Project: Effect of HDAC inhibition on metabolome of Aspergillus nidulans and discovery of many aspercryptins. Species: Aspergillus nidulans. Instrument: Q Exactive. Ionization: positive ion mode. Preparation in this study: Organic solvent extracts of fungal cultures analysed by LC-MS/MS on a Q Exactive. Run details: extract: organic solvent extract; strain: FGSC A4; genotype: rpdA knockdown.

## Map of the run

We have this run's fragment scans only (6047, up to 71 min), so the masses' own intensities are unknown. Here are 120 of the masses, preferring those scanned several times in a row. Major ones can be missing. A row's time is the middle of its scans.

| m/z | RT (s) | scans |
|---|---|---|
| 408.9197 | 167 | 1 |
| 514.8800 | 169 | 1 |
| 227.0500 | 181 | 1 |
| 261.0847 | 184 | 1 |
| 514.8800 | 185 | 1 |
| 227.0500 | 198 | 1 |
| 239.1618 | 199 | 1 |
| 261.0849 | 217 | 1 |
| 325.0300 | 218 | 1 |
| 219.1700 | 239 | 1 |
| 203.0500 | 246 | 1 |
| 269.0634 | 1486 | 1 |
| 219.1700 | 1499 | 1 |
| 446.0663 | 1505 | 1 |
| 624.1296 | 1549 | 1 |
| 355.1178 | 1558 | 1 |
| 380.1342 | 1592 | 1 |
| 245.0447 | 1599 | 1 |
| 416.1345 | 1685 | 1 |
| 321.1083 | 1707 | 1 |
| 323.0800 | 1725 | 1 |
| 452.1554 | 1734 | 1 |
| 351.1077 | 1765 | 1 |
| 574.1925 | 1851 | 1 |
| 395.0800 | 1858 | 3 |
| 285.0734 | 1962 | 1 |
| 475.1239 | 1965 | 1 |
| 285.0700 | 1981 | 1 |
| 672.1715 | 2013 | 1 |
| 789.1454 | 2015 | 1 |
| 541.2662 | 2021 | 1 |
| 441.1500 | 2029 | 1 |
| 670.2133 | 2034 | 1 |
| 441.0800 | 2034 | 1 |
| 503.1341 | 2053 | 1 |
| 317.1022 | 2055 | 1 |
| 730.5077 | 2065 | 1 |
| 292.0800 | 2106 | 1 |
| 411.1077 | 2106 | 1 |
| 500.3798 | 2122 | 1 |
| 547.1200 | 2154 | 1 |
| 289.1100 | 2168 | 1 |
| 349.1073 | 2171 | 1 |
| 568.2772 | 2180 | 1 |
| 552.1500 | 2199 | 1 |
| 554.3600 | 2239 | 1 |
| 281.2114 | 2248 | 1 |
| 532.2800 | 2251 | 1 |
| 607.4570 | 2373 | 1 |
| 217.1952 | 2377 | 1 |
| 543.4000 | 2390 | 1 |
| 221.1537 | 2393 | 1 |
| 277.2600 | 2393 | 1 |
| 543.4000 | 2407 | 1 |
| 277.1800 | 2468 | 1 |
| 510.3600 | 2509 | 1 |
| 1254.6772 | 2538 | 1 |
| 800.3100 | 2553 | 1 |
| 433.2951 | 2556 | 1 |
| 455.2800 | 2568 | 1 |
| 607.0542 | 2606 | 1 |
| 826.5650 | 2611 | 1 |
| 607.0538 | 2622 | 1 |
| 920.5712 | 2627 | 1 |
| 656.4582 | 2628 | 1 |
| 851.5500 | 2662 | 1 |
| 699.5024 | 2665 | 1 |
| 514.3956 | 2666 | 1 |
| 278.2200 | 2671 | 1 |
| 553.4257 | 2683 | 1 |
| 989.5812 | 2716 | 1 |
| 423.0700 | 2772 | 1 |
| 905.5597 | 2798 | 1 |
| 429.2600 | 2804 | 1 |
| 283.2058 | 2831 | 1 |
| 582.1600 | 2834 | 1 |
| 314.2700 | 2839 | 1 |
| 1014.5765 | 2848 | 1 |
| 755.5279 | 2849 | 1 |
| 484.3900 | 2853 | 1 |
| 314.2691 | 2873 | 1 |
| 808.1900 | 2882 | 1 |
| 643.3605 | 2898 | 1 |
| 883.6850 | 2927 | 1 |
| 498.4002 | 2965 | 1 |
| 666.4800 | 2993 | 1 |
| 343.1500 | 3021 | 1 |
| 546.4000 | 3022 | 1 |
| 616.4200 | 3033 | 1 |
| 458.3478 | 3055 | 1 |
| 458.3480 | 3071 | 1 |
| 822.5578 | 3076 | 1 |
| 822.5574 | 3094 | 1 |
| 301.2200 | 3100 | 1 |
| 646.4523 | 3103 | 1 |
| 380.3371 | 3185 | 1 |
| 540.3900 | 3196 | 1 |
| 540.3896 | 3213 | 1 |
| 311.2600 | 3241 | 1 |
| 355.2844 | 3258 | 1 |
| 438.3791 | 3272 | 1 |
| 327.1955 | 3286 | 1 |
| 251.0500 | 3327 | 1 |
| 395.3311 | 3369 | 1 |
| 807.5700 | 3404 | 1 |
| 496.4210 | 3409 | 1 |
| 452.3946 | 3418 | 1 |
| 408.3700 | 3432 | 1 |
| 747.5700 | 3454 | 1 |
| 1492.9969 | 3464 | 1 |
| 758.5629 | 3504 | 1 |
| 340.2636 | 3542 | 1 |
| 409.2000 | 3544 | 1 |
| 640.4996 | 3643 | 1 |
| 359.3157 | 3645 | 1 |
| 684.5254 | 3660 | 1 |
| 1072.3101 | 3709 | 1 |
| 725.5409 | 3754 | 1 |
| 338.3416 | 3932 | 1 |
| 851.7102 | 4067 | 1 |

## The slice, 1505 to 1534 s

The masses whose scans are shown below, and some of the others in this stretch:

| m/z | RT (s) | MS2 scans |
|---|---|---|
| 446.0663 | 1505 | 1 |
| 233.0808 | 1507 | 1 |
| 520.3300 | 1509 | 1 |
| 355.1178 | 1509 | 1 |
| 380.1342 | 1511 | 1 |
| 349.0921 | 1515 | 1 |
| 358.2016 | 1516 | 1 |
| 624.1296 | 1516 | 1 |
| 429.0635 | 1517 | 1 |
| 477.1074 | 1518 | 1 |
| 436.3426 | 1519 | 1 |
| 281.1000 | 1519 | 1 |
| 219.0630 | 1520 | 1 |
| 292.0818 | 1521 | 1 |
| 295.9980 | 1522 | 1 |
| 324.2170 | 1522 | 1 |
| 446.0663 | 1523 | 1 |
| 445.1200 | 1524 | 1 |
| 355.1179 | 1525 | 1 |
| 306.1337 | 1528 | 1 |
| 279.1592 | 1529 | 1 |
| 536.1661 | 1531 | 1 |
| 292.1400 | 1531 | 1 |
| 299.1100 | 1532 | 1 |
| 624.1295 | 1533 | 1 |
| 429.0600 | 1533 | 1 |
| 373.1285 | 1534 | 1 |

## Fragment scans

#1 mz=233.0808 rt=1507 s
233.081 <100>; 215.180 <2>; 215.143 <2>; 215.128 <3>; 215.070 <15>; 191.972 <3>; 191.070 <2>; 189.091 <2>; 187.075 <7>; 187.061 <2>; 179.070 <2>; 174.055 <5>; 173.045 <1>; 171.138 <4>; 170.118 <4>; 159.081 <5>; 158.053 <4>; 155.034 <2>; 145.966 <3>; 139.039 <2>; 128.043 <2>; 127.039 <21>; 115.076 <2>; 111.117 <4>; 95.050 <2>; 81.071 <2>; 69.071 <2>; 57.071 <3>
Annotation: Composition C13H13O4+; not identified further.
Peak assignments:
- 69.071: C5H9+
- 81.071: C6H9+
- 95.050: C6H7O+
- 127.039: C6H7O3+
- 139.039: C7H7O3+ (loss of C6H6O)
- 155.034: C7H7O4+ (loss of C6H6)
- 159.081: C11H11O+ (loss of C2H2O3)
- 179.070: C10H11O3+ (loss of C3H2O)
- 187.075: C12H11O2+ (loss of CH2O2)
- 189.091: C12H13O2+ (loss of CO2)
- 191.070: C11H11O3+ (loss of C2H2O)
- 215.070: C13H11O3+ (loss of H2O)
- 233.081: precursor

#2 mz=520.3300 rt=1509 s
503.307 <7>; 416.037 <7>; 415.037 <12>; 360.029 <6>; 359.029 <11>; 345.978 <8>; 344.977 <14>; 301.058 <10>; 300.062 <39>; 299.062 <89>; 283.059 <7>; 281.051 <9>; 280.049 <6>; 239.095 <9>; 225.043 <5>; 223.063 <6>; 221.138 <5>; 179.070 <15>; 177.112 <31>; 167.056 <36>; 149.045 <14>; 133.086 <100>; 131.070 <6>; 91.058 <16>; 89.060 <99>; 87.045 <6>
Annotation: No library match. No confident formula. Small ions: 149.045 C5H9O5+, 133.086 C6H13O3+, 131.070 C6H11O3+, 89.060 C4H9O2+, 87.045 C4H7O2+. Often a marker: 133.086 (polyethylene glycol unit), 89.060 (polyethylene glycol unit); isomers are possible.

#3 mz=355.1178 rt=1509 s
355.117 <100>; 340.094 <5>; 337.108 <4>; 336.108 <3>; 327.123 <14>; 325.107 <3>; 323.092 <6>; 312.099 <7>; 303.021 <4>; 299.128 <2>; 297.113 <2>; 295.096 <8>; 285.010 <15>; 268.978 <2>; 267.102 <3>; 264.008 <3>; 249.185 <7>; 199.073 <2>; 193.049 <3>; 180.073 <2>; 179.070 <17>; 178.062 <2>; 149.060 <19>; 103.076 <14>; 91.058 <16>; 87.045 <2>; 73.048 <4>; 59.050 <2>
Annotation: C20H19O6+; most likely C20H18O6 as [M+H]+. No structure assigned.
Peak assignments:
- 59.050: C3H7O+
- 87.045: C4H7O2+
- 103.076: C5H11O2+
- 149.060: C9H9O2+
- 178.062: C10H10O3+•
- 179.070: C10H11O3+
- 193.049: C10H9O4+
- 267.102: C17H15O3+ (loss of C3H4O3)
- 295.096: C18H15O4+ (loss of C2H4O2)
- 297.113: C18H17O4+ (loss of C2H2O2)
- 299.128: C18H19O4+ (loss of C2O2)
- 312.099: C18H16O5+•
- 323.092: C19H15O5+ (loss of CH4O)
- 325.107: C19H17O5+ (loss of CH2O)
- 327.123: C19H19O5+ (loss of CO)
- 337.108: C20H17O5+ (loss of H2O)
- 355.117: precursor

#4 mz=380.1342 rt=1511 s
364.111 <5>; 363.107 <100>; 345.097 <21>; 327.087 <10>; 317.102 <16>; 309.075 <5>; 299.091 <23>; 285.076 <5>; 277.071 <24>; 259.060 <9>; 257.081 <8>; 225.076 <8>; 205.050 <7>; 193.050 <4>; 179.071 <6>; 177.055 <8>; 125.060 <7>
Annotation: C18H22NO8+; most likely C18H18O8 as [M+NH4]+. No structure assigned.
Peak assignments:
- 125.060: C7H9O2+
- 177.055: C10H9O3+
- 179.071: C10H11O3+
- 193.050: C10H9O4+
- 205.050: C11H9O4+
- 225.076: C11H13O5+
- 257.081: C15H13O4+
- 259.060: C14H11O5+
- 277.071: C14H13O6+
- 285.076: C16H13O5+
- 299.091: C17H15O5+
- 317.102: C17H17O6+ (loss of CH5NO2)
- 327.087: C18H15O6+ (loss of 2 H2O + NH3)
- 345.097: C18H17O7+ (loss of H2O + NH3)
- 363.107: C18H19O8+ (loss of NH3)

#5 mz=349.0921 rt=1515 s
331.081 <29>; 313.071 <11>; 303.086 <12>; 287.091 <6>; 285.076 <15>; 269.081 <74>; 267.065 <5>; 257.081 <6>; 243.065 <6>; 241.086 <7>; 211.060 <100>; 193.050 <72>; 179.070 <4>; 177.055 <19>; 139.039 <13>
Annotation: C17H17O8+; most likely C17H16O8 as [M+H]+. No structure assigned.
Peak assignments:
- 139.039: C7H7O3+
- 177.055: C10H9O3+
- 179.070: C10H11O3+
- 193.050: C10H9O4+
- 211.060: C10H11O5+
- 241.086: C15H13O3+
- 243.065: C14H11O4+
- 257.081: C15H13O4+ (loss of C2H4O4)
- 267.065: C16H11O4+
- 269.081: C16H13O4+ (loss of CH4O4)
- 285.076: C16H13O5+ (loss of CH2O2 + H2O)
- 287.091: C16H15O5+ (loss of CH2O3)
- 303.086: C16H15O6+ (loss of CH2O2)
- 313.071: C17H13O6+ (loss of 2 H2O)
- 331.081: C17H15O7+ (loss of H2O)

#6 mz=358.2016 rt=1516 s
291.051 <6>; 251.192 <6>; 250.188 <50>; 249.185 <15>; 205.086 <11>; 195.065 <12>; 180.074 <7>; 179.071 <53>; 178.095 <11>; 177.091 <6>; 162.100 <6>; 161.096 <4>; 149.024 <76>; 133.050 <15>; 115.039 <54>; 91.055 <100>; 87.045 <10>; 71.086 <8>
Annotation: C21H28NO4+; most likely C21H24O4 as [M+NH4]+. No structure assigned.
Peak assignments:
- 71.086: C5H11+
- 87.045: C4H7O2+
- 91.055: C7H7+
- 115.039: C5H7O3+
- 133.050: C5H9O4+
- 149.024: C8H5O3+
- 161.096: C11H13O+
- 177.091: C11H13O2+
- 179.071: C10H11O3+
- 195.065: C10H11O4+
- 205.086: C12H13O3+
- 249.185: C16H25O2+

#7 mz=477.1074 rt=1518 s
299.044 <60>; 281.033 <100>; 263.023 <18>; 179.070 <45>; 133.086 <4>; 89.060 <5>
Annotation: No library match. Candidate ion formulas, none certain: C20H21N4O8S+, score 0.19.

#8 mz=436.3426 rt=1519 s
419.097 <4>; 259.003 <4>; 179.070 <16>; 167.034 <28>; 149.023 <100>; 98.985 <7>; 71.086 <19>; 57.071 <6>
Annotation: C26H46NO4+; most likely C26H42O4 as [M+NH4]+. No structure assigned.
Candidates for C26H42O4 [M+NH4]+, with the chance of each:
- Dinonyl phthalate, CCCCCCCCCOC(=O)c1ccccc1C(=O)OCCCCCCCCC (0.11)
- Octyl decyl phthalate, CCCCCCCCCCOC(=O)c1ccccc1C(=O)OCCCCCCCC (0.05)
- 1-O-heptyl 2-O-undecyl benzene-1,2-dicarboxylate, CCCCCCCCCCCOC(=O)c1ccccc1C(=O)OCCCCCCC (0.04)
- bis(2-ethylheptyl) benzene-1,2-dicarboxylate, CCCCCC(CC)COC(=O)c1ccccc1C(=O)OCC(CC)CCCCC (0.03)
- not listed (0.77)
Peak assignments:
- 57.071: C4H9+
- 71.086: C5H11+
- 149.023: C8H5O3+
- 167.034: C8H7O4+
- 179.070: C10H11O3+

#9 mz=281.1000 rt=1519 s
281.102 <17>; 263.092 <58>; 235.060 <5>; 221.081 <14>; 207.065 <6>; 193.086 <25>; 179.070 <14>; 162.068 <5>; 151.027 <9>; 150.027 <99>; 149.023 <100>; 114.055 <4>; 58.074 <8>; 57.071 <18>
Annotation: Best ion formula, uncertain: C12H18NaO6+. This spectrum alone may not be enough to confirm it.
Peak assignments:
- 57.071: C4H9+
- 149.023: C8H5O3+
- 179.070: C10H11O3+
- 193.086: C11H13O3+
- 207.065: C11H11O4+
- 221.081: C12H13O4+
- 281.102: precursor

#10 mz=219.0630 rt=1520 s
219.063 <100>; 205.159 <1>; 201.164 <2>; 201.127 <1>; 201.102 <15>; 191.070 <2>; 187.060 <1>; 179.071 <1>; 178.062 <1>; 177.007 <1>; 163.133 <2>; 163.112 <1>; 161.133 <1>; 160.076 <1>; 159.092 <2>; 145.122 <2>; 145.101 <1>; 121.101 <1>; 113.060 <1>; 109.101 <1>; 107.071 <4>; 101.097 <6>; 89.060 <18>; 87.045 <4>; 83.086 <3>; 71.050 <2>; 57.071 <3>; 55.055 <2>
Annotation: C10H12NaO4+; most likely C10H12O4 as [M+Na]+. No structure assigned.

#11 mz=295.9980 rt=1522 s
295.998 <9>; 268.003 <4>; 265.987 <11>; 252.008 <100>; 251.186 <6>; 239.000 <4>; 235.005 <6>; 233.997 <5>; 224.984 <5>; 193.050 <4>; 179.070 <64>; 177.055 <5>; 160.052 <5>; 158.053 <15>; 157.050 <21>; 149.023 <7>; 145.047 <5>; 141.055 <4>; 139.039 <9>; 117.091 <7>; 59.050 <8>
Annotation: Reads as calcium adduct ion (CaC8H13O7Cl+).

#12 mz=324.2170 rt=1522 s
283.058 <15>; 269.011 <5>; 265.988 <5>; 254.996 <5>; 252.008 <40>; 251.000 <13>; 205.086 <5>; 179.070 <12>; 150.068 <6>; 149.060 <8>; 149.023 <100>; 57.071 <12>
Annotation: C18H30NO4+; most likely C18H26O4 as [M+NH4]+. No structure assigned. Likely class: Benzene and substituted derivatives.
Peak assignments:
- 57.071: C4H9+
- 149.023: C8H5O3+
- 149.060: C9H9O2+
- 179.070: C10H11O3+

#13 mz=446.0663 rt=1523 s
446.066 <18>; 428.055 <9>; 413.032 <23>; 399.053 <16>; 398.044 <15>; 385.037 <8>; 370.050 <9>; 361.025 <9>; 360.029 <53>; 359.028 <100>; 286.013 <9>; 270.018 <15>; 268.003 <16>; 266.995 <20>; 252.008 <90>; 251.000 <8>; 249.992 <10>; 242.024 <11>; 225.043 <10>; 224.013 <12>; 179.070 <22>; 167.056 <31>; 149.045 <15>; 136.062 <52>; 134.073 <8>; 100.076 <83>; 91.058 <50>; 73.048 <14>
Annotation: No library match. No confident formula. Small ions: 149.045 C5H9O5+, 136.062 C5H6N5+, 100.076 C5H10NO+. Often a marker: 136.062 (protonated adenine); isomers are possible.

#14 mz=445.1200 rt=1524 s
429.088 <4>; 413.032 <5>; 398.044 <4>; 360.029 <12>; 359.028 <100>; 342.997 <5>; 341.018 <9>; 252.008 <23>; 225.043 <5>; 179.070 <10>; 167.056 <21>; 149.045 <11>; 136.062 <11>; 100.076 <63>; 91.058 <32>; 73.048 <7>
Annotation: Reads as siloxane background ion.

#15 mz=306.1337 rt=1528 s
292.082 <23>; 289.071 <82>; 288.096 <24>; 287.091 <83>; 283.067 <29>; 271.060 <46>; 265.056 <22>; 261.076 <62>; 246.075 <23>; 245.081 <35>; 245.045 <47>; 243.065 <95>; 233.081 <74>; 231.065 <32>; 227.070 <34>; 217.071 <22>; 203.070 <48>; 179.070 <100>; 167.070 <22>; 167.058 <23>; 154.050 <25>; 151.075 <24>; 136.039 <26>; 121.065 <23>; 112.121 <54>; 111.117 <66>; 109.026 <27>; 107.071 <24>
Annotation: Composition C16H20NO5+; not identified further.
Peak assignments:
- 107.071: C4H11O3+
- 111.117: C8H15+
- 121.065: C8H9O+
- 151.075: C9H11O2+
- 154.050: C7H8NO3+
- 167.058: C8H9NO3+•
- 167.070: C9H11O3+
- 179.070: C10H11O3+
- 203.070: C12H11O3+
- 227.070: C14H11O3+
- 231.065: C13H11O4+ (loss of C3H9NO)
- 233.081: C13H13O4+ (loss of C3H7NO)
- 243.065: C14H11O4+
- 245.081: C14H13O4+ (loss of C2H7NO)
- 261.076: C14H13O5+ (loss of C2H7N)

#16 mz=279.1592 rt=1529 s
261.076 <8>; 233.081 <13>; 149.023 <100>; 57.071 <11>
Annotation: C16H23O4+; most likely C16H22O4 as [M+H]+. No structure assigned. Likely class: Benzene and substituted derivatives.
Peak assignments:
- 57.071: C4H9+
- 149.023: C8H5O3+

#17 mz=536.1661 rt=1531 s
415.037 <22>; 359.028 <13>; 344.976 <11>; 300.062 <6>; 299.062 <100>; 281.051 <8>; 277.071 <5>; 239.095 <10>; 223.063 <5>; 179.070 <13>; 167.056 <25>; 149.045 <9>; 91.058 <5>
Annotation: Reads as siloxane background ion.

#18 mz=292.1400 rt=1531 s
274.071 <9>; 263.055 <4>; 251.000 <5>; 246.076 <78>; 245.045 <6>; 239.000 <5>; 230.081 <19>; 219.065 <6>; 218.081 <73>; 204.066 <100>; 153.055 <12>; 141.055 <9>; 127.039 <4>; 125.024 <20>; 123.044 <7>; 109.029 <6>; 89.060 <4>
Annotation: Best ion formula, uncertain: C12H22NO7+.

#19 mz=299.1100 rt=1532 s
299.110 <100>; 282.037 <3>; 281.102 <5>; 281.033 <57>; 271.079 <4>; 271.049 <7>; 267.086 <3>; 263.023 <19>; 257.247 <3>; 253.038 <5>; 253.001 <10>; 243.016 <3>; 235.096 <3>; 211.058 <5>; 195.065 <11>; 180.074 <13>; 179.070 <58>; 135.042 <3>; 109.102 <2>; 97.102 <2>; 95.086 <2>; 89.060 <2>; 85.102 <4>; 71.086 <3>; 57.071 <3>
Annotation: Likely Triethyl citrate, CCOC(=O)CC(O)(CC(=O)OCC)C(=O)OCC or a close isomer (C12H20O7, [M+Na]+).

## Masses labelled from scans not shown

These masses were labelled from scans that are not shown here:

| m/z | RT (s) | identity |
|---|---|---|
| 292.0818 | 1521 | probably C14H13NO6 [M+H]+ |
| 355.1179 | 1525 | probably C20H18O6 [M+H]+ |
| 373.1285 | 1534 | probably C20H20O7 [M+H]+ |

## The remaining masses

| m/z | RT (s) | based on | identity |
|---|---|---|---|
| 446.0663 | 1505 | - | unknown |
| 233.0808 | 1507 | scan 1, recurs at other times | C13H13O4+ (perhaps background, or a peak's tail) |
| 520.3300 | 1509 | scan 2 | unknown |
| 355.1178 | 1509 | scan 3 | probably C20H18O6 [M+H]+ |
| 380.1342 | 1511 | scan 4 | probably C18H18O8 [M+NH4]+ |
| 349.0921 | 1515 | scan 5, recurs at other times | probably C17H16O8 [M+H]+ (perhaps background, or a peak's tail) |
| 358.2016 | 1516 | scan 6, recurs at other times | probably C21H24O4 [M+NH4]+ (perhaps background, or a peak's tail) |
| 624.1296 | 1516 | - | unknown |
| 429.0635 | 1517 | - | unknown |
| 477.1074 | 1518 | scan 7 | unknown |
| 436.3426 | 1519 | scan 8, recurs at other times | probably C26H42O4 [M+NH4]+ (perhaps background, or a peak's tail) |
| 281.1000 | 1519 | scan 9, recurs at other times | tentatively C12H18NaO6+ (perhaps background, or a peak's tail) |
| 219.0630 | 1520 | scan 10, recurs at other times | probably C10H12O4 [M+Na]+ (perhaps background, or a peak's tail) |
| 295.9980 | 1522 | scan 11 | probably a calcium adduct ion |
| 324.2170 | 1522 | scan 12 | probably C18H26O4 [M+NH4]+ |
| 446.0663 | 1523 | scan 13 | unknown |
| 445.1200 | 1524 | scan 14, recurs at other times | probably a siloxane background ion (perhaps background, or a peak's tail) |
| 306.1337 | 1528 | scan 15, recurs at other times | C16H20NO5+ (perhaps background, or a peak's tail) |
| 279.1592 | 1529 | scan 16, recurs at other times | probably C16H22O4 [M+H]+ (perhaps background, or a peak's tail) |
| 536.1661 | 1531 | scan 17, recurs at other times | probably a siloxane background ion (perhaps background, or a peak's tail) |
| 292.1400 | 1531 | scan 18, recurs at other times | tentatively C12H22NO7+ (perhaps background, or a peak's tail) |
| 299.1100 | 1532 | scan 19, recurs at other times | likely Triethyl citrate or an isomer, C12H20O7 [M+Na]+, usually a lab contaminant (perhaps background, or a peak's tail) |
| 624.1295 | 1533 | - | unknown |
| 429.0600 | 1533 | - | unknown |